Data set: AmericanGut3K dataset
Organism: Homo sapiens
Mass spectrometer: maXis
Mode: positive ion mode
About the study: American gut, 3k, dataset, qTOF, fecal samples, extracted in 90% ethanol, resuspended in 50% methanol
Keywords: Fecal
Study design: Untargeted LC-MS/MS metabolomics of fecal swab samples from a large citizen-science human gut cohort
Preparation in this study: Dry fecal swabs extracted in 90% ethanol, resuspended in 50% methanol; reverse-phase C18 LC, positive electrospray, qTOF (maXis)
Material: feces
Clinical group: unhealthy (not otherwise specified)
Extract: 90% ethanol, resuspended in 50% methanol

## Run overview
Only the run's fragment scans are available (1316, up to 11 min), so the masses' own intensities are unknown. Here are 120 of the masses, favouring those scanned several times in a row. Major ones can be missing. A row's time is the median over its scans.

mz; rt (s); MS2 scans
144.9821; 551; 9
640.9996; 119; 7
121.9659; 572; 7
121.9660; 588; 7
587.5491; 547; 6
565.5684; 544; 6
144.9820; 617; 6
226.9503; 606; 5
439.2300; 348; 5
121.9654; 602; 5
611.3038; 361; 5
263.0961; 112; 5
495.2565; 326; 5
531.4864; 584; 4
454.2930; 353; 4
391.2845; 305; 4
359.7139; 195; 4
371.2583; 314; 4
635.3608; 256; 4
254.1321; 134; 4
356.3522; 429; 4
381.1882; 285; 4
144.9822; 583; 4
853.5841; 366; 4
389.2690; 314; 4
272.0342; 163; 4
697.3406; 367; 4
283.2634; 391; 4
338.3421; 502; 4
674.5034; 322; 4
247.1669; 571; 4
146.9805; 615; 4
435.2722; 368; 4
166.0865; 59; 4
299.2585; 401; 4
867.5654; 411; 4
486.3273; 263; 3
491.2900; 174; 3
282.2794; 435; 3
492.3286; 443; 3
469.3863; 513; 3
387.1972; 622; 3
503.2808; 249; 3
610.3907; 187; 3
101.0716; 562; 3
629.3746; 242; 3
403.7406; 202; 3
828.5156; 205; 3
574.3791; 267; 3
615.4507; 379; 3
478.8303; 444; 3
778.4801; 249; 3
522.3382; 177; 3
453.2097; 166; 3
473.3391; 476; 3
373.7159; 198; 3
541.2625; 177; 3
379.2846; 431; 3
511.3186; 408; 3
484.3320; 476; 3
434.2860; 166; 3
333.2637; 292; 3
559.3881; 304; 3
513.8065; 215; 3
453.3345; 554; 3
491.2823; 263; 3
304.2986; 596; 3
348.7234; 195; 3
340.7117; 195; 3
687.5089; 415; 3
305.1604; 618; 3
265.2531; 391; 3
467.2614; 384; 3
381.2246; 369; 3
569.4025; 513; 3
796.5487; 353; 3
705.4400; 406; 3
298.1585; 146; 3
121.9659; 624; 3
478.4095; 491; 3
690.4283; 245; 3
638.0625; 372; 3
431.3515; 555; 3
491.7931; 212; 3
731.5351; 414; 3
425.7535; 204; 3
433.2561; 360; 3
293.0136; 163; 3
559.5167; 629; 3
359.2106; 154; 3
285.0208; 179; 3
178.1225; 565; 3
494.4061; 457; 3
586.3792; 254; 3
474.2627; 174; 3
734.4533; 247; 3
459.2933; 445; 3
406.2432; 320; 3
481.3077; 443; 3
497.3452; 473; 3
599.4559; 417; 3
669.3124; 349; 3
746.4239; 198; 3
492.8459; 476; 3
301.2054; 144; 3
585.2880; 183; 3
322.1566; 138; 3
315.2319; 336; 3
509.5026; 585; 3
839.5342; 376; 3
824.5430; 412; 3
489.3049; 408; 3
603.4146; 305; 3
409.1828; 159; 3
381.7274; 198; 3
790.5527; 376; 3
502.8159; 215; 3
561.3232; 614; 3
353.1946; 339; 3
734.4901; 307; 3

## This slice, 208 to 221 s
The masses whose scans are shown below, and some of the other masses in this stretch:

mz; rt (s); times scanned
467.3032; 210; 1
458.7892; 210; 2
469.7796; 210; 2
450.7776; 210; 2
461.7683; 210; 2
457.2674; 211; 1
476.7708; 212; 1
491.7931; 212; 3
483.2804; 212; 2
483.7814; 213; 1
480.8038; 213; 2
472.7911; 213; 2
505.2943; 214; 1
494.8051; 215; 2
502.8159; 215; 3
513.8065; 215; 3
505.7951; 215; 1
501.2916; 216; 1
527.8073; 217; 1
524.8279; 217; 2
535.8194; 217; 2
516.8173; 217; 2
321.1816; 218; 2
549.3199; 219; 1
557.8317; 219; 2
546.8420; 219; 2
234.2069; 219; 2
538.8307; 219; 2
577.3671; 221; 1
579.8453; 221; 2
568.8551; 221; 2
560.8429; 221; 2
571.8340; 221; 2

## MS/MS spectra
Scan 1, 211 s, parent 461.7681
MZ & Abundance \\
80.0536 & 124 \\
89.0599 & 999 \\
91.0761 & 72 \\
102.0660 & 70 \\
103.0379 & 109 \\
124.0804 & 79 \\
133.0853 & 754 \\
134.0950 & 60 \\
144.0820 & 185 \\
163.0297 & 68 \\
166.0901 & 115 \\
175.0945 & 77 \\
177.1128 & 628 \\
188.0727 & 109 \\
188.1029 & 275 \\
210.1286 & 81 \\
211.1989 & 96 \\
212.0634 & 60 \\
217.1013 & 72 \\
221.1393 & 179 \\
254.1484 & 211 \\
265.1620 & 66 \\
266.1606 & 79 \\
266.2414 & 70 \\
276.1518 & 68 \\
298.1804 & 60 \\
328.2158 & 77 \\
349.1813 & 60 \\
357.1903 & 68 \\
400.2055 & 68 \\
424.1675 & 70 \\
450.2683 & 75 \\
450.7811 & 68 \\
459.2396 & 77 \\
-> Fragments with one fitting formula: 103.0379 C4H7O3+, 91.0761 C4H11O2+, 89.0599 C4H9O2+. Possible markers: 89.0599 (polyethylene glycol unit). Formula: undetermined. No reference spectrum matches.

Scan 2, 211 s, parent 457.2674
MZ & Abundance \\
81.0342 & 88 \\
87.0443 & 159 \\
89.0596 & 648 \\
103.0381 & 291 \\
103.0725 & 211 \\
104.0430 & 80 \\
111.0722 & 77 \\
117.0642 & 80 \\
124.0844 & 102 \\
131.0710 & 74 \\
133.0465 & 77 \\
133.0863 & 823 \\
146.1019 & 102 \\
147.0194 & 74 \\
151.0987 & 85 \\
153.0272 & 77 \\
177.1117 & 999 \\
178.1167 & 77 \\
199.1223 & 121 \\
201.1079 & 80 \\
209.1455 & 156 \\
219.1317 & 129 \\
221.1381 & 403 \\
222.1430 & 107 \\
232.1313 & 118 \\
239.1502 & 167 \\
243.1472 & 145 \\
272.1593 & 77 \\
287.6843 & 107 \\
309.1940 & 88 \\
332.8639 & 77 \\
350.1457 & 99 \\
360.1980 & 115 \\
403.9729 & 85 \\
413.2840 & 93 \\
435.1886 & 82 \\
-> Fragments with one fitting formula: 133.0863 C6H13O3+, 103.0381 C4H7O3+, 89.0596 C4H9O2+, 87.0443 C4H7O2+, 81.0342 C5H5O+. Possible markers: 133.0863 (polyethylene glycol unit), 89.0596 (polyethylene glycol unit). Formula: undetermined. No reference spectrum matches.

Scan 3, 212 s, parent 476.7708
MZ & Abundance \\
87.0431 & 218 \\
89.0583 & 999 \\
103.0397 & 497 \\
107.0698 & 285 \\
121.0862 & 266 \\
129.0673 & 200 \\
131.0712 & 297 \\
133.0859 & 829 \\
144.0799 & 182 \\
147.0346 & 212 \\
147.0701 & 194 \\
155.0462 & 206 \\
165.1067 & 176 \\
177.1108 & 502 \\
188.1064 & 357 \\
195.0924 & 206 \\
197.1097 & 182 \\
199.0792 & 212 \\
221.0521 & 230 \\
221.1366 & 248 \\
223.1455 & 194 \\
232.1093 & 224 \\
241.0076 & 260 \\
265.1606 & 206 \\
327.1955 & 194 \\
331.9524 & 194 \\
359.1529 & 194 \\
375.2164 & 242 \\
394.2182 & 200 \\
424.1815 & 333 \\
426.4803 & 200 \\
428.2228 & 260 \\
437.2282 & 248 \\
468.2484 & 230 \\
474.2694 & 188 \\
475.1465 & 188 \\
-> Fragments with one fitting formula: 144.0799 C10H10N+, 133.0859 C6H13O3+, 121.0862 C5H13O3+, 107.0698 C4H11O3+, 103.0397 C4H7O3+, 87.0431 C4H7O2+. Possible markers: 133.0859 (polyethylene glycol unit). Formula: undetermined. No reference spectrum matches.

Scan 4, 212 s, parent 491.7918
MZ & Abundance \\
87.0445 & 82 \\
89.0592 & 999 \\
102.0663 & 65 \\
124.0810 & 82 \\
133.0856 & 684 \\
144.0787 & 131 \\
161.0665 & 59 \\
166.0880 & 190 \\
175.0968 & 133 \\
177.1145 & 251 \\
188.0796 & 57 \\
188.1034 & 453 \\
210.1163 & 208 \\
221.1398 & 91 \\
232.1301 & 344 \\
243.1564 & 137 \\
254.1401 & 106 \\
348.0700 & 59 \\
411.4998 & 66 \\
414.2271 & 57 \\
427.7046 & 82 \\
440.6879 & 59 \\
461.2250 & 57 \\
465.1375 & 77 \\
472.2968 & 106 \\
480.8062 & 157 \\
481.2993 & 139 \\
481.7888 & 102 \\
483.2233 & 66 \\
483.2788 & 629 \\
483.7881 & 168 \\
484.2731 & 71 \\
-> Fragments with one fitting formula: 89.0592 C4H9O2+, 87.0445 C4H7O2+. Possible markers: 89.0592 (polyethylene glycol unit). Formula: undetermined. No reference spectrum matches.

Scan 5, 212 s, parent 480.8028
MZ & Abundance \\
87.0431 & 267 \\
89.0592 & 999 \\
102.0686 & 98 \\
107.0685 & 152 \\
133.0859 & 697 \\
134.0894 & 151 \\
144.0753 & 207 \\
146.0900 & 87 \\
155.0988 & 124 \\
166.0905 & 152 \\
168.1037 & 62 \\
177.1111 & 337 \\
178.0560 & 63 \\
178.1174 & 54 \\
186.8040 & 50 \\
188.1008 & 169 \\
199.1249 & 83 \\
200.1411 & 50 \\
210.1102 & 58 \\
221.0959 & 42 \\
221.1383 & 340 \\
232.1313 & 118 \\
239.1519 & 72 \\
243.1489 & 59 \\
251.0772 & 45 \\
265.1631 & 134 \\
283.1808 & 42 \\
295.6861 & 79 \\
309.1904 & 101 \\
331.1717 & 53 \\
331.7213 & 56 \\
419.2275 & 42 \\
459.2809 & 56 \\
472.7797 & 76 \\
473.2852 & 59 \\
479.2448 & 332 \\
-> Fragments with one fitting formula: 133.0859 C6H13O3+, 89.0592 C4H9O2+, 87.0431 C4H7O2+. Possible markers: 133.0859 (polyethylene glycol unit), 89.0592 (polyethylene glycol unit). Formula: undetermined. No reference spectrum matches.

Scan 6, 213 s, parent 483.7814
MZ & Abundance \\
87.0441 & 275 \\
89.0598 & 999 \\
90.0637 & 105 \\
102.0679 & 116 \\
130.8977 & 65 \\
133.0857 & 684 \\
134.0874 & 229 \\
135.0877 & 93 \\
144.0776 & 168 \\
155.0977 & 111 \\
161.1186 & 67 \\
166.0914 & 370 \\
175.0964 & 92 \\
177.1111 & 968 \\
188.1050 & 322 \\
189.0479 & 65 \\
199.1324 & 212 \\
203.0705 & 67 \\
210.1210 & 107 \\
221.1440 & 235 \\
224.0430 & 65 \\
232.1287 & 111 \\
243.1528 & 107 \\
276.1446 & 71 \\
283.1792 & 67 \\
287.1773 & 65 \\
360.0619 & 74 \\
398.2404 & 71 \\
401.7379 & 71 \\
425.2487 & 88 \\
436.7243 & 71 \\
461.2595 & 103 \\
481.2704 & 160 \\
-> Fragments with one fitting formula: 89.0598 C4H9O2+, 87.0441 C4H7O2+. Possible markers: 89.0598 (polyethylene glycol unit). Formula: undetermined. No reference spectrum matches.

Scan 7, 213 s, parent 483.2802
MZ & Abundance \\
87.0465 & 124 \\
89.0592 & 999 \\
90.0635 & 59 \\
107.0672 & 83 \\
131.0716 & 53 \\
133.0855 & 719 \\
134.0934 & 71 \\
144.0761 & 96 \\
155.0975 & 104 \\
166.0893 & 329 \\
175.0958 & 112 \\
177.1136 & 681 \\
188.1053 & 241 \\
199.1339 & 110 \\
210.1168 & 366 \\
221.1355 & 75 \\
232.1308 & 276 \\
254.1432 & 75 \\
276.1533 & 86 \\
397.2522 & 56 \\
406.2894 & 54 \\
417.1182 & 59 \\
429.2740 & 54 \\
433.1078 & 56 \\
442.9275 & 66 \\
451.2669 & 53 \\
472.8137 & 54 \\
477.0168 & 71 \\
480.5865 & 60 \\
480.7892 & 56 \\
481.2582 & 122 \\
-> Tentative composition C22H43O11+. This ion alone may not settle the call.
Peak formulas, by exact mass: 89.0592 C4H9O2+; 133.0855 C6H13O3+; 175.0958 C8H15O4+

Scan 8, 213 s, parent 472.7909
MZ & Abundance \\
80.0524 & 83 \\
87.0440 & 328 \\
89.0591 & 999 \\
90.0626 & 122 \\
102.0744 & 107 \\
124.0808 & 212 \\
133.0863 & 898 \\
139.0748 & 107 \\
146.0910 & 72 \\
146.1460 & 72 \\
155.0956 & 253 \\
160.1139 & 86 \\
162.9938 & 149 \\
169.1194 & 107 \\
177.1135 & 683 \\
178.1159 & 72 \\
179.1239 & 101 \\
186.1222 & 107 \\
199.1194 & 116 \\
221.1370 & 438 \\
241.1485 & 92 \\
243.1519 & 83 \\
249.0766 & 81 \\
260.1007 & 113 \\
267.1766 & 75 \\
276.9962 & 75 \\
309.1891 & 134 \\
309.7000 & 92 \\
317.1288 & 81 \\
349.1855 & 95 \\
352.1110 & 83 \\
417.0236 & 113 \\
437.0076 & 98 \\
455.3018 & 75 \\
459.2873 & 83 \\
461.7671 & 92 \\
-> Fragments with one fitting formula: 146.0910 C5H12N3O2+, 133.0863 C6H13O3+, 89.0591 C4H9O2+, 87.0440 C4H7O2+. Possible markers: 133.0863 (polyethylene glycol unit), 89.0591 (polyethylene glycol unit). Formula: undetermined. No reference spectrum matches.

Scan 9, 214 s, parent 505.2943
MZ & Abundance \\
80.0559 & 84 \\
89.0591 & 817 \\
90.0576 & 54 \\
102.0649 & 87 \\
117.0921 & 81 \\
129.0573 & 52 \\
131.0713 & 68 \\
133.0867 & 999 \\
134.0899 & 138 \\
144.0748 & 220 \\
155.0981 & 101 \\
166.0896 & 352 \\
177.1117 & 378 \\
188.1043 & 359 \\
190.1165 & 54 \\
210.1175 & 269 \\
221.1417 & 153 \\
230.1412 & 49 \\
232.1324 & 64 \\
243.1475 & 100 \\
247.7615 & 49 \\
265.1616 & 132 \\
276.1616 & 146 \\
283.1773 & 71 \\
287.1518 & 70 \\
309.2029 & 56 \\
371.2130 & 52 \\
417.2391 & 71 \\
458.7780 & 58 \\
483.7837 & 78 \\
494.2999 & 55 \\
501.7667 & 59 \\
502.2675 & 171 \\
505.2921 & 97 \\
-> Fragments with one fitting formula: 133.0867 C6H13O3+, 89.0591 C4H9O2+. Possible markers: 133.0867 (polyethylene glycol unit), 89.0591 (polyethylene glycol unit). Formula: undetermined. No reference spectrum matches.

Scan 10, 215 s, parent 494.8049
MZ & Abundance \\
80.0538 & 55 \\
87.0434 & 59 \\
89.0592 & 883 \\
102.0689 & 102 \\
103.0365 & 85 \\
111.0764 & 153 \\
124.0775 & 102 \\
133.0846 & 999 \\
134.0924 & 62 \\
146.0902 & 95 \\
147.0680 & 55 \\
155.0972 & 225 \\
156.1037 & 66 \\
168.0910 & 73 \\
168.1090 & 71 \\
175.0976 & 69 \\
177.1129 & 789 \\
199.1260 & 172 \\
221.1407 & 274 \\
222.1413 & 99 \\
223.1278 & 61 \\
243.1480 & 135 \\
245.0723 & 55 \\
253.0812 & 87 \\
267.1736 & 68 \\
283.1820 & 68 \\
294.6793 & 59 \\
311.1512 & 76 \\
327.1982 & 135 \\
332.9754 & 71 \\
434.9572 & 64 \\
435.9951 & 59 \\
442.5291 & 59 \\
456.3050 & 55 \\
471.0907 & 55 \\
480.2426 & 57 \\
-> Fragments with one fitting formula: 89.0592 C4H9O2+, 87.0434 C4H7O2+. Possible markers: 89.0592 (polyethylene glycol unit). Formula: undetermined. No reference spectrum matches.

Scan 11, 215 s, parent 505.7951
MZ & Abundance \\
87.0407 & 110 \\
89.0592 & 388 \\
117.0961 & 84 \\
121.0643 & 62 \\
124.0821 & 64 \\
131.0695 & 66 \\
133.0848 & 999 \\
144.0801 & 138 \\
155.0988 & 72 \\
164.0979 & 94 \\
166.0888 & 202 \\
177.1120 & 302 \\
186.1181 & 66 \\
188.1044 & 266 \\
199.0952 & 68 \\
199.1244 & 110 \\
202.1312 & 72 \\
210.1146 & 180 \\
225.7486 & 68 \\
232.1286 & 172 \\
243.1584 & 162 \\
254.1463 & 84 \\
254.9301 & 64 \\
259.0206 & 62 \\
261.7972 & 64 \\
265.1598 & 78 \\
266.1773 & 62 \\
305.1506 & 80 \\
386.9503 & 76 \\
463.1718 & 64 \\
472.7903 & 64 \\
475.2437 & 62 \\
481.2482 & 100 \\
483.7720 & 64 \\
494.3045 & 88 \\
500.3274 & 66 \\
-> Fragments with one fitting formula: 144.0801 C10H10N+, 89.0592 C4H9O2+. Possible markers: 89.0592 (polyethylene glycol unit). Formula: undetermined. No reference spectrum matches.

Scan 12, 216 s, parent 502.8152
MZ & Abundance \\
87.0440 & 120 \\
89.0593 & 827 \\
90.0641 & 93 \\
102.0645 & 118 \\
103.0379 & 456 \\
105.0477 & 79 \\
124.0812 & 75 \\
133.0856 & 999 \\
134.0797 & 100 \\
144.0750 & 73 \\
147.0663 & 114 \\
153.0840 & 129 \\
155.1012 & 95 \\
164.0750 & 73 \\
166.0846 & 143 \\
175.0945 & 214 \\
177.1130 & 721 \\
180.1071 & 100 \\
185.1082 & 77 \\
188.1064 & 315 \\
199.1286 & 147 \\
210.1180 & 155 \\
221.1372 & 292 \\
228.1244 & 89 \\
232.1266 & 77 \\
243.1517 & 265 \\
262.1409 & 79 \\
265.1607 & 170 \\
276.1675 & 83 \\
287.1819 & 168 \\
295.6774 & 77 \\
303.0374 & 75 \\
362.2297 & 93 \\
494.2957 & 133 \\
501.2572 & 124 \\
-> Fragments with one fitting formula: 103.0379 C4H7O3+, 89.0593 C4H9O2+, 87.0440 C4H7O2+. Possible markers: 89.0593 (polyethylene glycol unit). Formula: undetermined. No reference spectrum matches.

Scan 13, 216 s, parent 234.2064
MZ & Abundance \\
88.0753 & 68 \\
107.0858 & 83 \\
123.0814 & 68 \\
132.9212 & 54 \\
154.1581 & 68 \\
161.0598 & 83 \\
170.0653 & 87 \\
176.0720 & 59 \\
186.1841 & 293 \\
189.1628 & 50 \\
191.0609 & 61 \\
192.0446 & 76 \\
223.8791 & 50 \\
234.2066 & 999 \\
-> Tentative composition C12H28NO3+.

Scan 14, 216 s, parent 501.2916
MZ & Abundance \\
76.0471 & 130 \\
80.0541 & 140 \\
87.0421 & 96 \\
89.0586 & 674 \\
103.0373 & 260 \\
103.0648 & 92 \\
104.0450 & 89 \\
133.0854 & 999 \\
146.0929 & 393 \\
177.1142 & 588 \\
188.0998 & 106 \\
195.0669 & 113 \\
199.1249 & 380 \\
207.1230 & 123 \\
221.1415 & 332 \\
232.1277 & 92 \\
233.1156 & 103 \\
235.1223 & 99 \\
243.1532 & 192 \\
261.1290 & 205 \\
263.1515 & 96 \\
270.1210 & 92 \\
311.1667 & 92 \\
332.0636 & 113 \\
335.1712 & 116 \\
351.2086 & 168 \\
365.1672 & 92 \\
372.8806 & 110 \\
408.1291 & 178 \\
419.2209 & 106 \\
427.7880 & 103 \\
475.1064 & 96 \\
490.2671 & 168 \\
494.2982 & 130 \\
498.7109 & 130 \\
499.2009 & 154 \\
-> Tentative composition C22H45O12+. A better scan would help confirm this. Much of the strong signal is not assigned to this ion.

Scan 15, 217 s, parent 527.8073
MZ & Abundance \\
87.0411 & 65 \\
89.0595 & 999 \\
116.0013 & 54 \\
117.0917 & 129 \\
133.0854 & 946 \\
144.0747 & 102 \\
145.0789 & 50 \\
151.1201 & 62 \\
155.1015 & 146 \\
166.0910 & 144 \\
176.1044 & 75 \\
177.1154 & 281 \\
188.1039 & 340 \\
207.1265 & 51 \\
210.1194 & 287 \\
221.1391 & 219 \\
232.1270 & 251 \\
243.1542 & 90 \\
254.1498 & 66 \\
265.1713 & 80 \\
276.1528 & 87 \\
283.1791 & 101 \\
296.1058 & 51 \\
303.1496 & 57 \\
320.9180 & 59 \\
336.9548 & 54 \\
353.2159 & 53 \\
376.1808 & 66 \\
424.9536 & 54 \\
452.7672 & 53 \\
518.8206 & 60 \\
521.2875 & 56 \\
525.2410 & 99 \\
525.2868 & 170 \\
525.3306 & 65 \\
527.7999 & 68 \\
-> Fragments with one fitting formula: 117.0917 C6H13O2+, 89.0595 C4H9O2+. Possible markers: 89.0595 (polyethylene glycol unit). Formula: undetermined. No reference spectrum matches.

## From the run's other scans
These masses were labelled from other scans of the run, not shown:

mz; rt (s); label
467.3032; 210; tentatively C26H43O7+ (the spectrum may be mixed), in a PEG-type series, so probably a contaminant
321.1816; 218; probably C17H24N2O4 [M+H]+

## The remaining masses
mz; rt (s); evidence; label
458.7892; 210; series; likely a PEG-type polymer or detergent, one of a series with steps of C2H4O
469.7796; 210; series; likely a PEG-type polymer or detergent, one of a series with steps of C2H4O
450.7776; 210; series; likely a PEG-type polymer or detergent, one of a series with steps of C2H4O
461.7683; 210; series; likely a PEG-type polymer or detergent, one of a series with steps of C2H4O
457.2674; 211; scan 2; unknown
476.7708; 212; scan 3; unknown
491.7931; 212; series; likely a PEG-type polymer or detergent, one of a series with steps of C2H4O
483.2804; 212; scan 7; tentatively C22H43O11+
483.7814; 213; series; likely a PEG-type polymer or detergent, one of a series with steps of C2H4O
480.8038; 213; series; likely a PEG-type polymer or detergent, one of a series with steps of C2H4O
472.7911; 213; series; likely a PEG-type polymer or detergent, one of a series with steps of C2H4O
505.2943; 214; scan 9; unknown
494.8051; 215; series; likely a PEG-type polymer or detergent, one of a series with steps of C2H4O
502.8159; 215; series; likely a PEG-type polymer or detergent, one of a series with steps of C2H4O
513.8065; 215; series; likely a PEG-type polymer or detergent, one of a series with steps of C2H4O
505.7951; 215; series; likely a PEG-type polymer or detergent, one of a series with steps of C2H4O
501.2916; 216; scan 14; tentatively C22H45O12+ (the spectrum may be mixed)
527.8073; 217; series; likely a PEG-type polymer or detergent, one of a series with steps of C2H4O
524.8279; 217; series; likely a PEG-type polymer or detergent, one of a series with steps of C2H4O
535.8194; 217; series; likely a PEG-type polymer or detergent, one of a series with steps of C2H4O
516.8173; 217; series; likely a PEG-type polymer or detergent, one of a series with steps of C2H4O
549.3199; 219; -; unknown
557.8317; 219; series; likely a PEG-type polymer or detergent, one of a series with steps of C2H4O
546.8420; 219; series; likely a PEG-type polymer or detergent, one of a series with steps of C2H4O
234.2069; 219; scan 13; tentatively C12H28NO3+
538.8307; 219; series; likely a PEG-type polymer or detergent, one of a series with steps of C2H4O
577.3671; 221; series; likely a PEG-type polymer or detergent, one of a series with steps of C2H4O
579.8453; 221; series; likely a PEG-type polymer or detergent, one of a series with steps of C2H4O
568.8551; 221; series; likely a PEG-type polymer or detergent, one of a series with steps of C2H4O
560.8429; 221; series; likely a PEG-type polymer or detergent, one of a series with steps of C2H4O
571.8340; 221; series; likely a PEG-type polymer or detergent, one of a series with steps of C2H4O